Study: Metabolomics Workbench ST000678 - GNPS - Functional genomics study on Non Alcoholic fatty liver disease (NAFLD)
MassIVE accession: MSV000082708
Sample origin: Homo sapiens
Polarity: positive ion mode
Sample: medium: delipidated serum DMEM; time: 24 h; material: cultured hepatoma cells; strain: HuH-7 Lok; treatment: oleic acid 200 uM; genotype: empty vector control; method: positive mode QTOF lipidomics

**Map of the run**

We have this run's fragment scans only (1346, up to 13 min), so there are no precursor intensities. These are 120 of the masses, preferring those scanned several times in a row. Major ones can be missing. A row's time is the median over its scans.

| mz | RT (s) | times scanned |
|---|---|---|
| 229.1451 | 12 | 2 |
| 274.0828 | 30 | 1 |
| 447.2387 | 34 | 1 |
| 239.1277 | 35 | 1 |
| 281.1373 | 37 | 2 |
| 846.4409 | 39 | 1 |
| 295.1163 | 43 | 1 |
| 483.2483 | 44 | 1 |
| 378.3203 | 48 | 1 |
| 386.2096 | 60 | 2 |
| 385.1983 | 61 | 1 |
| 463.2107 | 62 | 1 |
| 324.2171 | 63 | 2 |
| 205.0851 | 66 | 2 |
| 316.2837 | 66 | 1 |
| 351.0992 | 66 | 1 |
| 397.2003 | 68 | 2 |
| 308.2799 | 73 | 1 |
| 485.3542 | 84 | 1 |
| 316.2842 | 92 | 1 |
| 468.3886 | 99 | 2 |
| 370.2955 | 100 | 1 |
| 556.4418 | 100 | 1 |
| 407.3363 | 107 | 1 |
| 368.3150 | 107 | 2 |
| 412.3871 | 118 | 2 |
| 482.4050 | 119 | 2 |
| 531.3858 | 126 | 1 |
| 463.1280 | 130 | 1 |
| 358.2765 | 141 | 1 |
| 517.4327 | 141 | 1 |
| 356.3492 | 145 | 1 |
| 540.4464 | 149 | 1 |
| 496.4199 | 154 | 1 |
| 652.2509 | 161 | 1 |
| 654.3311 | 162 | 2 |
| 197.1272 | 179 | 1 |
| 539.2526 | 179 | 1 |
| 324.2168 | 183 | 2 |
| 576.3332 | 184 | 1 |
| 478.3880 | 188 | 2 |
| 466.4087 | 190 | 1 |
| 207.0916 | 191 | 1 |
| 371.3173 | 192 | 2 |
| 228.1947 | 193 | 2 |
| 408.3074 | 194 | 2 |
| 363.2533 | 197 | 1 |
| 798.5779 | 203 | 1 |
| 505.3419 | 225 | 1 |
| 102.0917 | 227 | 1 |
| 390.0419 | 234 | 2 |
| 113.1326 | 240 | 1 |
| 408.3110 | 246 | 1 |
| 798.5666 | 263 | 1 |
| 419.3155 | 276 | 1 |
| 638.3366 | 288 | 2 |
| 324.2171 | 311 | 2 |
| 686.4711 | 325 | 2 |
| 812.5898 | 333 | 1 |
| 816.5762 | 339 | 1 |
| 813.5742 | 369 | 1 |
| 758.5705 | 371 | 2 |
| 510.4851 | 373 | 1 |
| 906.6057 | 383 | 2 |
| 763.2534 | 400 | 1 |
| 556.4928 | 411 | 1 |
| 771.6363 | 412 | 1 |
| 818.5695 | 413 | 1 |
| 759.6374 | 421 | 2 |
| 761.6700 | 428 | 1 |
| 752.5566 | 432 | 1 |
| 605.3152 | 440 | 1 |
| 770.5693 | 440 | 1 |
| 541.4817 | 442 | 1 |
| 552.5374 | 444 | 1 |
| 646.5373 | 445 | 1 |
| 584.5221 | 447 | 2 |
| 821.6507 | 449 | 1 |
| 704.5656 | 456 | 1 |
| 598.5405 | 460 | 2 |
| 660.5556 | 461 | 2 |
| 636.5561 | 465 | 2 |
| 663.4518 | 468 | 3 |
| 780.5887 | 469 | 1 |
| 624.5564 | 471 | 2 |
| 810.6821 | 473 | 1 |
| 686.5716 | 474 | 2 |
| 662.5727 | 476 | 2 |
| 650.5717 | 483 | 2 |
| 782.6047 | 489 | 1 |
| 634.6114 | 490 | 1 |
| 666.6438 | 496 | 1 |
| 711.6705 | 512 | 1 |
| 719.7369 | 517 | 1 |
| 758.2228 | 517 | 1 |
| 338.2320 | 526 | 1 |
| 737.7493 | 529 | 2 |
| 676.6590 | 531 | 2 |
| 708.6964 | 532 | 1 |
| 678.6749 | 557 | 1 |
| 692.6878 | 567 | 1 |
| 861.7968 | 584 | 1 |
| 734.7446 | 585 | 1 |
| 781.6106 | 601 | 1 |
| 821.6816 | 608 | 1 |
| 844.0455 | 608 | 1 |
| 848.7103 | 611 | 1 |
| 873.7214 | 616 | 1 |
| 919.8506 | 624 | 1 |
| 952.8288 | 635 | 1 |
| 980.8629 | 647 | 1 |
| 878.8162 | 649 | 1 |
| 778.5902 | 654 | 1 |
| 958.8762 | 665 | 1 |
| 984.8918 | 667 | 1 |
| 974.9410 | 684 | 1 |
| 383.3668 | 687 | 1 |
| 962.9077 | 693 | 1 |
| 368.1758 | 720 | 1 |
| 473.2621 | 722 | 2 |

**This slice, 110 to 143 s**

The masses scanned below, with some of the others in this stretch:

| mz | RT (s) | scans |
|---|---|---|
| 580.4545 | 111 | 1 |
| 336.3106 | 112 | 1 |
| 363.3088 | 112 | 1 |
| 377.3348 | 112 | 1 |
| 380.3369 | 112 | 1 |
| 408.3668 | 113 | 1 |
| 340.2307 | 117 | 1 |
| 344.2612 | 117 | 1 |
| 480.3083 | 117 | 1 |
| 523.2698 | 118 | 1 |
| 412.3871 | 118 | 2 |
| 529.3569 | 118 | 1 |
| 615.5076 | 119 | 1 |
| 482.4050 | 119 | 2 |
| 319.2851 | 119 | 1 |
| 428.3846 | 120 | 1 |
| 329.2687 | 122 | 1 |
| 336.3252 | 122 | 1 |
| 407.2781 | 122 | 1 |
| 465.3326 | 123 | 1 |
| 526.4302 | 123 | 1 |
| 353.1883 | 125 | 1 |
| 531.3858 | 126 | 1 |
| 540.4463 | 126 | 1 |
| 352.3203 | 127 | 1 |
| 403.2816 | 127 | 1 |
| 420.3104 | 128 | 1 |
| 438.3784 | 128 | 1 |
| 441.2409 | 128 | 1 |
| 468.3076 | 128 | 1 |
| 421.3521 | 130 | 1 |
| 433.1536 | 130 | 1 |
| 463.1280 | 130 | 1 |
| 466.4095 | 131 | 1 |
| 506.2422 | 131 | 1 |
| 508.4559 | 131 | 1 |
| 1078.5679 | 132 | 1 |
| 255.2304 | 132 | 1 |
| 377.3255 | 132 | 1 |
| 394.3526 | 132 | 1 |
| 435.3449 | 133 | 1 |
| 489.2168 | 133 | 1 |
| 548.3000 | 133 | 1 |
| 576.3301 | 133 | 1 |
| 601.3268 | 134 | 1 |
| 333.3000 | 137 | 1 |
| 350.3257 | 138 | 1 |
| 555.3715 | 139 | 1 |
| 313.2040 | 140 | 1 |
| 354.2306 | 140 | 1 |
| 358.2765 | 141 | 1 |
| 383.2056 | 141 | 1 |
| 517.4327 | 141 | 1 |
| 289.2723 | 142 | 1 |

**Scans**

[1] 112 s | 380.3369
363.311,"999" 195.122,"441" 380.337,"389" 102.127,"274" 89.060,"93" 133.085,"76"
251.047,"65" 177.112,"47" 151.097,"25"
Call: Peaks explained: 363.311 C20H43O5+, 195.122 C8H19O5+. The ion is C20H46NO5+. Confidence 0.99. Class: Organooxygen compounds.

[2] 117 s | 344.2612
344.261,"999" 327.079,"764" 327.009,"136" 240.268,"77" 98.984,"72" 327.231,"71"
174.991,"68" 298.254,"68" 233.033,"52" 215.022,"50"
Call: Fragments: 298.254 C18H36NS+, 240.268 C16H34N+. Tentative composition C19H38NO2S+.

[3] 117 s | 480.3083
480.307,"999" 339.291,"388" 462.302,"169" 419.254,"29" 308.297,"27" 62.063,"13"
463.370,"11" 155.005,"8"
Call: Fragments: 419.254 C21H40O6P+, 339.291 C21H39O3+. LPE 18:1, C23H46NO7P, [M+H]+; lysophosphatidylethanolamine by its class-specific fragments.

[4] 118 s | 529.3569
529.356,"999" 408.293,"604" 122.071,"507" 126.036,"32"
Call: Fragments: 408.293 C24H42NO2S+, 126.036 C6H8NS+, 122.071 C6H8N3+. Likely formula C30H49N4O2S ([M]+, ion C30H49N4O2S+). Confidence 0.88. Class: Diazines.
Candidates for C30H49N4O2S [M]+, with the chance of each: CCCCCCCCC=CCCCCCCCC(=O)OCCc1sc[n+](Cc2cnc(C)nc2N)c1C (in silico) (0.14); none of these (0.86)

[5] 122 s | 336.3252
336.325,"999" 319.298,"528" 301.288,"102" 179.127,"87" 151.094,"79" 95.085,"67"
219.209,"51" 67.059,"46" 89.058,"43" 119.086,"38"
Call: Precursor loses NH3 to 319.298, H2O + NH3 to 301.288. Peaks explained: 319.298 C22H39O+, 301.288 C22H37+. Tentative composition C22H42NO+. Confidence 0.80.

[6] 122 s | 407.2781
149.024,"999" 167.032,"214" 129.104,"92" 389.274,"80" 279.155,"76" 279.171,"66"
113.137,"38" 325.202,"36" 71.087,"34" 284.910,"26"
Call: Likely formula C24H38O5 ([M+H]+, ion C24H39O5+). Confidence 0.92. Class: Benzene and substituted derivatives. This scan alone may not settle the call.

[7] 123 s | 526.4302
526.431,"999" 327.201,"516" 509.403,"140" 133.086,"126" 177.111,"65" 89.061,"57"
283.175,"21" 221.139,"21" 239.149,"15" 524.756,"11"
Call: Likely formula C27H56O8 ([M+NH4]+, ion C27H60NO8+). Confidence 0.92. Class: Organooxygen compounds.

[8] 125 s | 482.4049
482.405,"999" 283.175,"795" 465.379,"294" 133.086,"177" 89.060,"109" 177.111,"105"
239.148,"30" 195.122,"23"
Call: Assigned ions: 465.379 C25H53O7+, 283.175 C12H27O7+. Likely formula C25H52O7 ([M+NH4]+, ion C25H56NO7+). Confidence 0.94. Class: Organooxygen compounds.
Candidates for C25H52O7 [M+NH4]+, with the chance of each: CCCCCCCCCCCCCOCCOCCOCCOCCOCCOCCO (0.22); CCCCCCCCCCCC(C)OCCOCCOCCOCCOCCOCCO (in silico) (0.10); none of these (0.68)

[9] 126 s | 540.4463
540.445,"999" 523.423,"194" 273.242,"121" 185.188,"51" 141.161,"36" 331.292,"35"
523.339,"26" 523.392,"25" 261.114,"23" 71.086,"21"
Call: Tentative composition C28H62NO8+. This spectrum alone may not be enough to confirm it. Confidence 0.57.
Candidates for C28H58O8 [M+NH4]+, with the chance of each: CCCCCCCCCCCCCCOCCOCCOCCOCCOCCOCCOCCO (0.24); none of these (0.76)

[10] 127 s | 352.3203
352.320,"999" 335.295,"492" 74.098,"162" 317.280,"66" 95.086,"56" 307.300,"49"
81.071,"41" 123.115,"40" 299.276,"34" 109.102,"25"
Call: Precursor loses NH3 to 335.295. The ion is C22H42NO2+. This scan alone may not settle the call. Confidence 0.94.

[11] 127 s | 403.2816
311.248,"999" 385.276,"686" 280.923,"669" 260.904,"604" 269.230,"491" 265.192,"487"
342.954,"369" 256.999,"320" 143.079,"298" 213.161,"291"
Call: Formula: undetermined. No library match.

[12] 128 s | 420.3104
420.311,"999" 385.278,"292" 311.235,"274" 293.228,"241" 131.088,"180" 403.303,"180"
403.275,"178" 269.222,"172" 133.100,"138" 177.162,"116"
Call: Tentative composition C25H42NO4+.

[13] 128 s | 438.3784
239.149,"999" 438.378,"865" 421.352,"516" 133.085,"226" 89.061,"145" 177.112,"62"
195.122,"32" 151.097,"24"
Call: Peaks explained: 421.352 C23H49O6+, 239.149 C10H23O6+. Likely formula C23H48O6 ([M+NH4]+, ion C23H52NO6+). Confidence 0.98. Class: Organooxygen compounds.
Candidates for C23H48O6 [M+NH4]+, with the chance of each: 2-[2-[2-[2-(2-tridecoxyethoxy)ethoxy]ethoxy]ethoxy]ethanol, CCCCCCCCCCCCCOCCOCCOCCOCCOCCO (0.20); CCCCCCCCCCCC(C)OCCOCCOCCOCCOCCO (in silico) (0.08); CC(C)CC(C)CCCC(C)CCOCCOCCOCCOCCOCCO (0.03); none of these (0.69)

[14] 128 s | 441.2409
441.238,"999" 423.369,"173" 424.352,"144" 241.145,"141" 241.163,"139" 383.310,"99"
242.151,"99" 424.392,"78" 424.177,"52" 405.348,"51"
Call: Tentative composition C25H38KO4+. Another ion of the same compound would help confirm this.

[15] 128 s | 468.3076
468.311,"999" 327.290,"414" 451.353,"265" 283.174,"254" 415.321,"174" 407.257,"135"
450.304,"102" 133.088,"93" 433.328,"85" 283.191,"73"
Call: Fragments: 407.257 C20H40O6P+, 327.290 C20H39O3+. [M+H]+ of LPE 17:0, C22H46NO7P (rule-based lipid annotation). Branching and the place of the chain on the backbone are not determined.

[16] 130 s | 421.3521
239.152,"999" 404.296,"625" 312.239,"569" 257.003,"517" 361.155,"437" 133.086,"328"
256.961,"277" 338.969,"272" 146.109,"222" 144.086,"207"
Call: Elutes with scan 13, and the two masses fit one molecule, C23H48O6, as [M+NH4]+ there and [M+H]+ here. The ion is then C23H49O6+.

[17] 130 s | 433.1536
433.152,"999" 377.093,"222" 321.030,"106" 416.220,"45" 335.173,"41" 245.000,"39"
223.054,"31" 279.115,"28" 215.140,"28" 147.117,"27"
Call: Precursor loses C4H8 to 377.093. Fragments with one fitting formula: 147.117 C11H15+. Formula: undetermined. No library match.

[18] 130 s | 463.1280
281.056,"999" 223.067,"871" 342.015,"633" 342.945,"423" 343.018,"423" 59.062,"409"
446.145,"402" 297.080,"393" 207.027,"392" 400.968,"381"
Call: Reads as siloxane background ion. This scan alone may not settle the call. Confidence 0.93.

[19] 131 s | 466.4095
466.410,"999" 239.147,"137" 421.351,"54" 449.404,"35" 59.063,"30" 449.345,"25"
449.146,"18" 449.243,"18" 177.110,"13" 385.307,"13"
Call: Precursor loses C2H7N to 421.351. Formula: undetermined. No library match.

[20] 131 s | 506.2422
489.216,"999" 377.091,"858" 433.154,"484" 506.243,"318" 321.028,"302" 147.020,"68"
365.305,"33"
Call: Precursor loses NH3 to 489.216. Fragment formulas: 489.216 C23H39O7P2+, 433.154 C19H31O7P2+, 377.091 C15H23O7P2+, 321.028 C11H15O7P2+, 147.020 C5H8O3P+. Likely formula C23H38O7P2 ([M+NH4]+, ion C23H42NO7P2+). Confidence 0.81.
Candidates for C23H38O7P2 [M+NH4]+, with the chance of each: CC(C)(C)c1cc(C(C)(C)C)c(OP2OCC3(CO2)COP(=O)(O)OC3)c(C(C)(C)C)c1 (in silico) (0.18); none of these (0.82)

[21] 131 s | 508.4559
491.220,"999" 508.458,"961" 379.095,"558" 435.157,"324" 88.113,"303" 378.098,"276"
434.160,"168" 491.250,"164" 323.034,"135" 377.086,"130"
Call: Fragments with one fitting formula: 88.113 C5H14N+. Formula: undetermined. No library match.

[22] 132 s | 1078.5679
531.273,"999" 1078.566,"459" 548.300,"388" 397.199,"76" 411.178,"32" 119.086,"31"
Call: Tentative composition C66H80NO12+. Another ion of the same compound would help confirm this. Much of the strong signal is not assigned to this ion.

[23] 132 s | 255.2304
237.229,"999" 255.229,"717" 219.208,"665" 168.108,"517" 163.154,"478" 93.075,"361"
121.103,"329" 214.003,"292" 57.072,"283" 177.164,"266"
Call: The ion is C16H31O2+. This scan alone may not settle the call.

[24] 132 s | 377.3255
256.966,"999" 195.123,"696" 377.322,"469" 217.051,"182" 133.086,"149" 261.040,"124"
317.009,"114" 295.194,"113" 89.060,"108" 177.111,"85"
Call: Likely formula C21H44O5 ([M+H]+, ion C21H45O5+).

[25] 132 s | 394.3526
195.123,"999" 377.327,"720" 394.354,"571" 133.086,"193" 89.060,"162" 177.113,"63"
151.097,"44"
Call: Elutes with scan 24, and the two masses fit one molecule, C21H44O5, as [M+H]+ there and [M+NH4]+ here. The ion is then C21H48NO5+.
Candidates for C21H44O5 [M+NH4]+, with the chance of each: 2-[2-[2-(2-tridecoxyethoxy)ethoxy]ethoxy]ethanol, CCCCCCCCCCCCCOCCOCCOCCOCCO (0.26); 2-[2-[2-[2-(11-methyldodecoxy)ethoxy]ethoxy]ethoxy]ethanol, CC(C)CCCCCCCCCCOCCOCCOCCOCCO (0.03); none of these (0.71)

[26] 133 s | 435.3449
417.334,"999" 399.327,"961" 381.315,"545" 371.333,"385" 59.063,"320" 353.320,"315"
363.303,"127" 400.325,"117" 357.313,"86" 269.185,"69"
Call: Fragments: 417.334 C27H45O3+, 399.327 C27H43O2+, 381.315 C27H41O+, 363.303 C27H39+, 357.313 C25H41O+, 353.320 C26H41+. Likely formula C27H46O4 ([M+H]+, ion C27H47O4+). Confidence 0.94.
Candidates for C27H46O4 [M+H]+, with the chance of each: CC(C)CCCC(C)C1CCC2C(CC(=O)O)C(C3(C)CCC(O)CC3=O)CCC12C (0.24); CC(C)CCCC(C)C1CCC2C3CC(=O)OC(C)(CCCCC(=O)O)C3CCC12C (0.13); CC(C)CCCC(C)C1CCC2C3CC(O)C4(O)CC(O)CC(=O)C4(C)C3CCC12C (0.04); CC(C)CCCC(C)C1CCC2C3C(O)C(=O)C4CC(O)CCC4(C)C3(O)CCC12C (0.03); CC(C)CCCC(C)C1CCC2C3C(=O)C(O)C4(O)CC(O)CCC4(C)C3CCC12C (0.03); none of these (0.53)

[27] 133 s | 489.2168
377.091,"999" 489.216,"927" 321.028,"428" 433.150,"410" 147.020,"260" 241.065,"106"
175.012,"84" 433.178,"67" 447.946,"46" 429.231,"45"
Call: Elutes with scan 20, and the two masses fit one molecule, C23H38O7P2, as [M+NH4]+ there and [M+H]+ here. The ion is then C23H39O7P2+.

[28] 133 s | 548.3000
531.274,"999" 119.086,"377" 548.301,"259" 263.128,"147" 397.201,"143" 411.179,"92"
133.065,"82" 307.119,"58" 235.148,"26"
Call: Precursor loses NH3 to 531.274. Fragment formulas: 531.274 C33H39O6+, 411.179 C24H27O6+, 397.201 C24H29O5+, 263.128 C15H19O4+, 133.065 C9H9O+, 119.086 C9H11+. Likely formula C33H38O6 ([M+NH4]+, ion C33H42NO6+). Confidence 0.90.

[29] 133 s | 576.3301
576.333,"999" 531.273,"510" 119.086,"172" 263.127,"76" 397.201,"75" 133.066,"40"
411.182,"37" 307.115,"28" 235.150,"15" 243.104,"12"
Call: Precursor loses C2H7N to 531.273. Fragments with one fitting formula: 119.086 C9H11+. Formula: undetermined. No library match.

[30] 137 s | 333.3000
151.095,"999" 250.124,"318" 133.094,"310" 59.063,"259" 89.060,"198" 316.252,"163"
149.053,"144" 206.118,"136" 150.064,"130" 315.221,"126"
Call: The ion is C19H41O4+. Another ion of the same compound would help confirm this.

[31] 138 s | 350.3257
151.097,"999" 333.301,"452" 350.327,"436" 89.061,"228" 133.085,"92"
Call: Precursor loses NH3 to 333.301. Assigned ions: 333.301 C19H41O4+, 151.097 C6H15O4+. [M+NH4]+ of C19H40O4; a weak lead is 2-[2-(2-tridecoxyethoxy)ethoxy]ethanol, CCCCCCCCCCCCCOCCOCCOCCO or something close to it. Confidence 0.51. Class: Organooxygen compounds.

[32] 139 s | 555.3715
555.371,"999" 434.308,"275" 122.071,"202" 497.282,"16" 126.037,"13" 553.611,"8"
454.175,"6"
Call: Assigned product ions: 434.308 C26H44NO2S+, 126.037 C6H8NS+, 122.071 C6H8N3+. Tentative composition C32H51N4O2S+. Confidence 0.68. Class: Diazines.
Candidates for C32H51N4O2S [M]+, with the chance of each: CCCCCC=CCC=CCCCCCCCCCC(=O)OCCc1sc[n+](Cc2cnc(C)nc2N)c1C (in silico) (0.11); CCCCCC=CCC=CCCCCCCCCCC(=O)Nc1nc(C)ncc1C[n+]1csc(CCO)c1C (in silico) (0.04); none of these (0.85)

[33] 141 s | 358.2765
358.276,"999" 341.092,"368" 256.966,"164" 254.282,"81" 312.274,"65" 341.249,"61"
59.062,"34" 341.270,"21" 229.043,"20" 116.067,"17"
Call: Precursor loses NH3 to 341.249. Tentative composition C20H40NO2S+.

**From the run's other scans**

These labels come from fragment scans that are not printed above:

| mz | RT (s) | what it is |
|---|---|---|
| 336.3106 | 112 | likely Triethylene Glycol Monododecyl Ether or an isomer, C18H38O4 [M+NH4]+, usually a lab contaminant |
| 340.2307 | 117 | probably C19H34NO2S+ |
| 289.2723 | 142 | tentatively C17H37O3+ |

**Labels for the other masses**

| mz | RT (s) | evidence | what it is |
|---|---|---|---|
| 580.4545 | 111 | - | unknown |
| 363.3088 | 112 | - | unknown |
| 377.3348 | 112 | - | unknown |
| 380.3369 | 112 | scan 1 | C20H46NO5+, in a PEG-type series, so probably a contaminant |
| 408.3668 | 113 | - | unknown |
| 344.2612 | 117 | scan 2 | tentatively C19H38NO2S+ |
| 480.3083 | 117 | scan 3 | LPE 18:1, C23H46NO7P [M+H]+ |
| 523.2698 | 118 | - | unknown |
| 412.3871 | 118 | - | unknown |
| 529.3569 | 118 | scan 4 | probably C30H49N4O2S [M]+ |
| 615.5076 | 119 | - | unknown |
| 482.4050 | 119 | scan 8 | probably C25H52O7 [M+NH4]+, in a PEG-type series, so probably a contaminant |
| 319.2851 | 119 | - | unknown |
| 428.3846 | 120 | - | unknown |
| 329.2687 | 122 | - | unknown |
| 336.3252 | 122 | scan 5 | tentatively C22H42NO+ |
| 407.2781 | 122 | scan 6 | probably C24H38O5 [M+H]+ |
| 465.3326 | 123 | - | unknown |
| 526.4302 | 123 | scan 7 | probably C27H56O8 [M+NH4]+, in a PEG-type series, so probably a contaminant |
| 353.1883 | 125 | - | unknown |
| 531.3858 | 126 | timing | probably [M+Na]+ of the molecule that gives 526.4302 (C27H56O8), in a PEG-type series, so probably a contaminant |
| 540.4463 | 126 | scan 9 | tentatively C28H62NO8+, in a PEG-type series, so probably a contaminant |
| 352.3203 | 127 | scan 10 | probably C22H42NO2+ |
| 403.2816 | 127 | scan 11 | unknown |
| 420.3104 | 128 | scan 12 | tentatively C25H42NO4+ |
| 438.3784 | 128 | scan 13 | probably C23H48O6 [M+NH4]+, in a PEG-type series, so probably a contaminant |
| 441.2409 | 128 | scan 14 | tentatively C25H38KO4+ |
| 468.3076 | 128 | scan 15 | LPE 17:0, C22H46NO7P [M+H]+ |
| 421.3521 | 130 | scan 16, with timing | probably [M+H]+ of the molecule that gives 438.3784 (C23H48O6), in a PEG-type series, so probably a contaminant |
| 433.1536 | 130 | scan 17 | unknown |
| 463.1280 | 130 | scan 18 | probably a siloxane background ion |
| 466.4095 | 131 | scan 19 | unknown |
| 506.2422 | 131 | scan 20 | probably C23H38O7P2 [M+NH4]+ |
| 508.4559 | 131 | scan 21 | unknown |
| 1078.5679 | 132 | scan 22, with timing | probably [2M+NH4]+ of the molecule that gives 548.3000 (C33H38O6) |
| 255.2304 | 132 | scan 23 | probably C16H31O2+ |
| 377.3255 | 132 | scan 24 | probably C21H44O5 [M+H]+ |
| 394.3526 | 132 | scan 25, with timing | probably [M+NH4]+ of the molecule that gives 377.3255 (C21H44O5) |
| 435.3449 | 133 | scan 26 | probably C27H46O4 [M+H]+ |
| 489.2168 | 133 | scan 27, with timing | probably [M+H]+ of the molecule that gives 506.2422 (C23H38O7P2) |
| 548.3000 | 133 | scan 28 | probably C33H38O6 [M+NH4]+ |
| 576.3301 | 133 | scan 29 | unknown |
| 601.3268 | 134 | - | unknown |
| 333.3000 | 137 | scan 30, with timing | probably [M+H]+ of the molecule that gives 350.3257 (tentatively 2-[2-(2-tridecoxyethoxy)ethoxy]ethanol or an isomer), usually a lab contaminant |
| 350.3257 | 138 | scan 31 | tentatively 2-[2-(2-tridecoxyethoxy)ethoxy]ethanol or an isomer, C19H40O4 [M+NH4]+, usually a lab contaminant |
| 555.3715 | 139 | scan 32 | tentatively C32H51N4O2S+ |
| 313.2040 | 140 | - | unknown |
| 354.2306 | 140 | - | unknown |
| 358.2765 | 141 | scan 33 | tentatively C20H40NO2S+ |
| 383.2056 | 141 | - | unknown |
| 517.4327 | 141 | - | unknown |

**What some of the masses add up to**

- At 123 s, 2 masses probably come from one molecule, C27H56O8, in a PEG-type series, so probably a contaminant: 526.4302 [M+NH4]+ and 531.3858 [M+Na]+.
- At 128 s, 2 masses probably come from one molecule, C23H48O6, in a PEG-type series, so probably a contaminant: 438.3784 [M+NH4]+ and 421.3521 [M+H]+.
- At 131 s, 2 masses probably come from one molecule, C23H38O7P2: 506.2422 [M+NH4]+ and 489.2168 [M+H]+.
- At 132 s, 2 masses probably come from one molecule, C21H44O5: 377.3255 [M+H]+ and 394.3526 [M+NH4]+.
- At 133 s, 2 masses probably come from one molecule, C33H38O6: 548.3000 [M+NH4]+ and 1078.5679 [2M+NH4]+.
- At 138 s, 2 masses probably come from one molecule, tentatively 2-[2-(2-tridecoxyethoxy)ethoxy]ethanol or an isomer (C19H40O4), usually a lab contaminant: 350.3257 [M+NH4]+ and 333.3000 [M+H]+.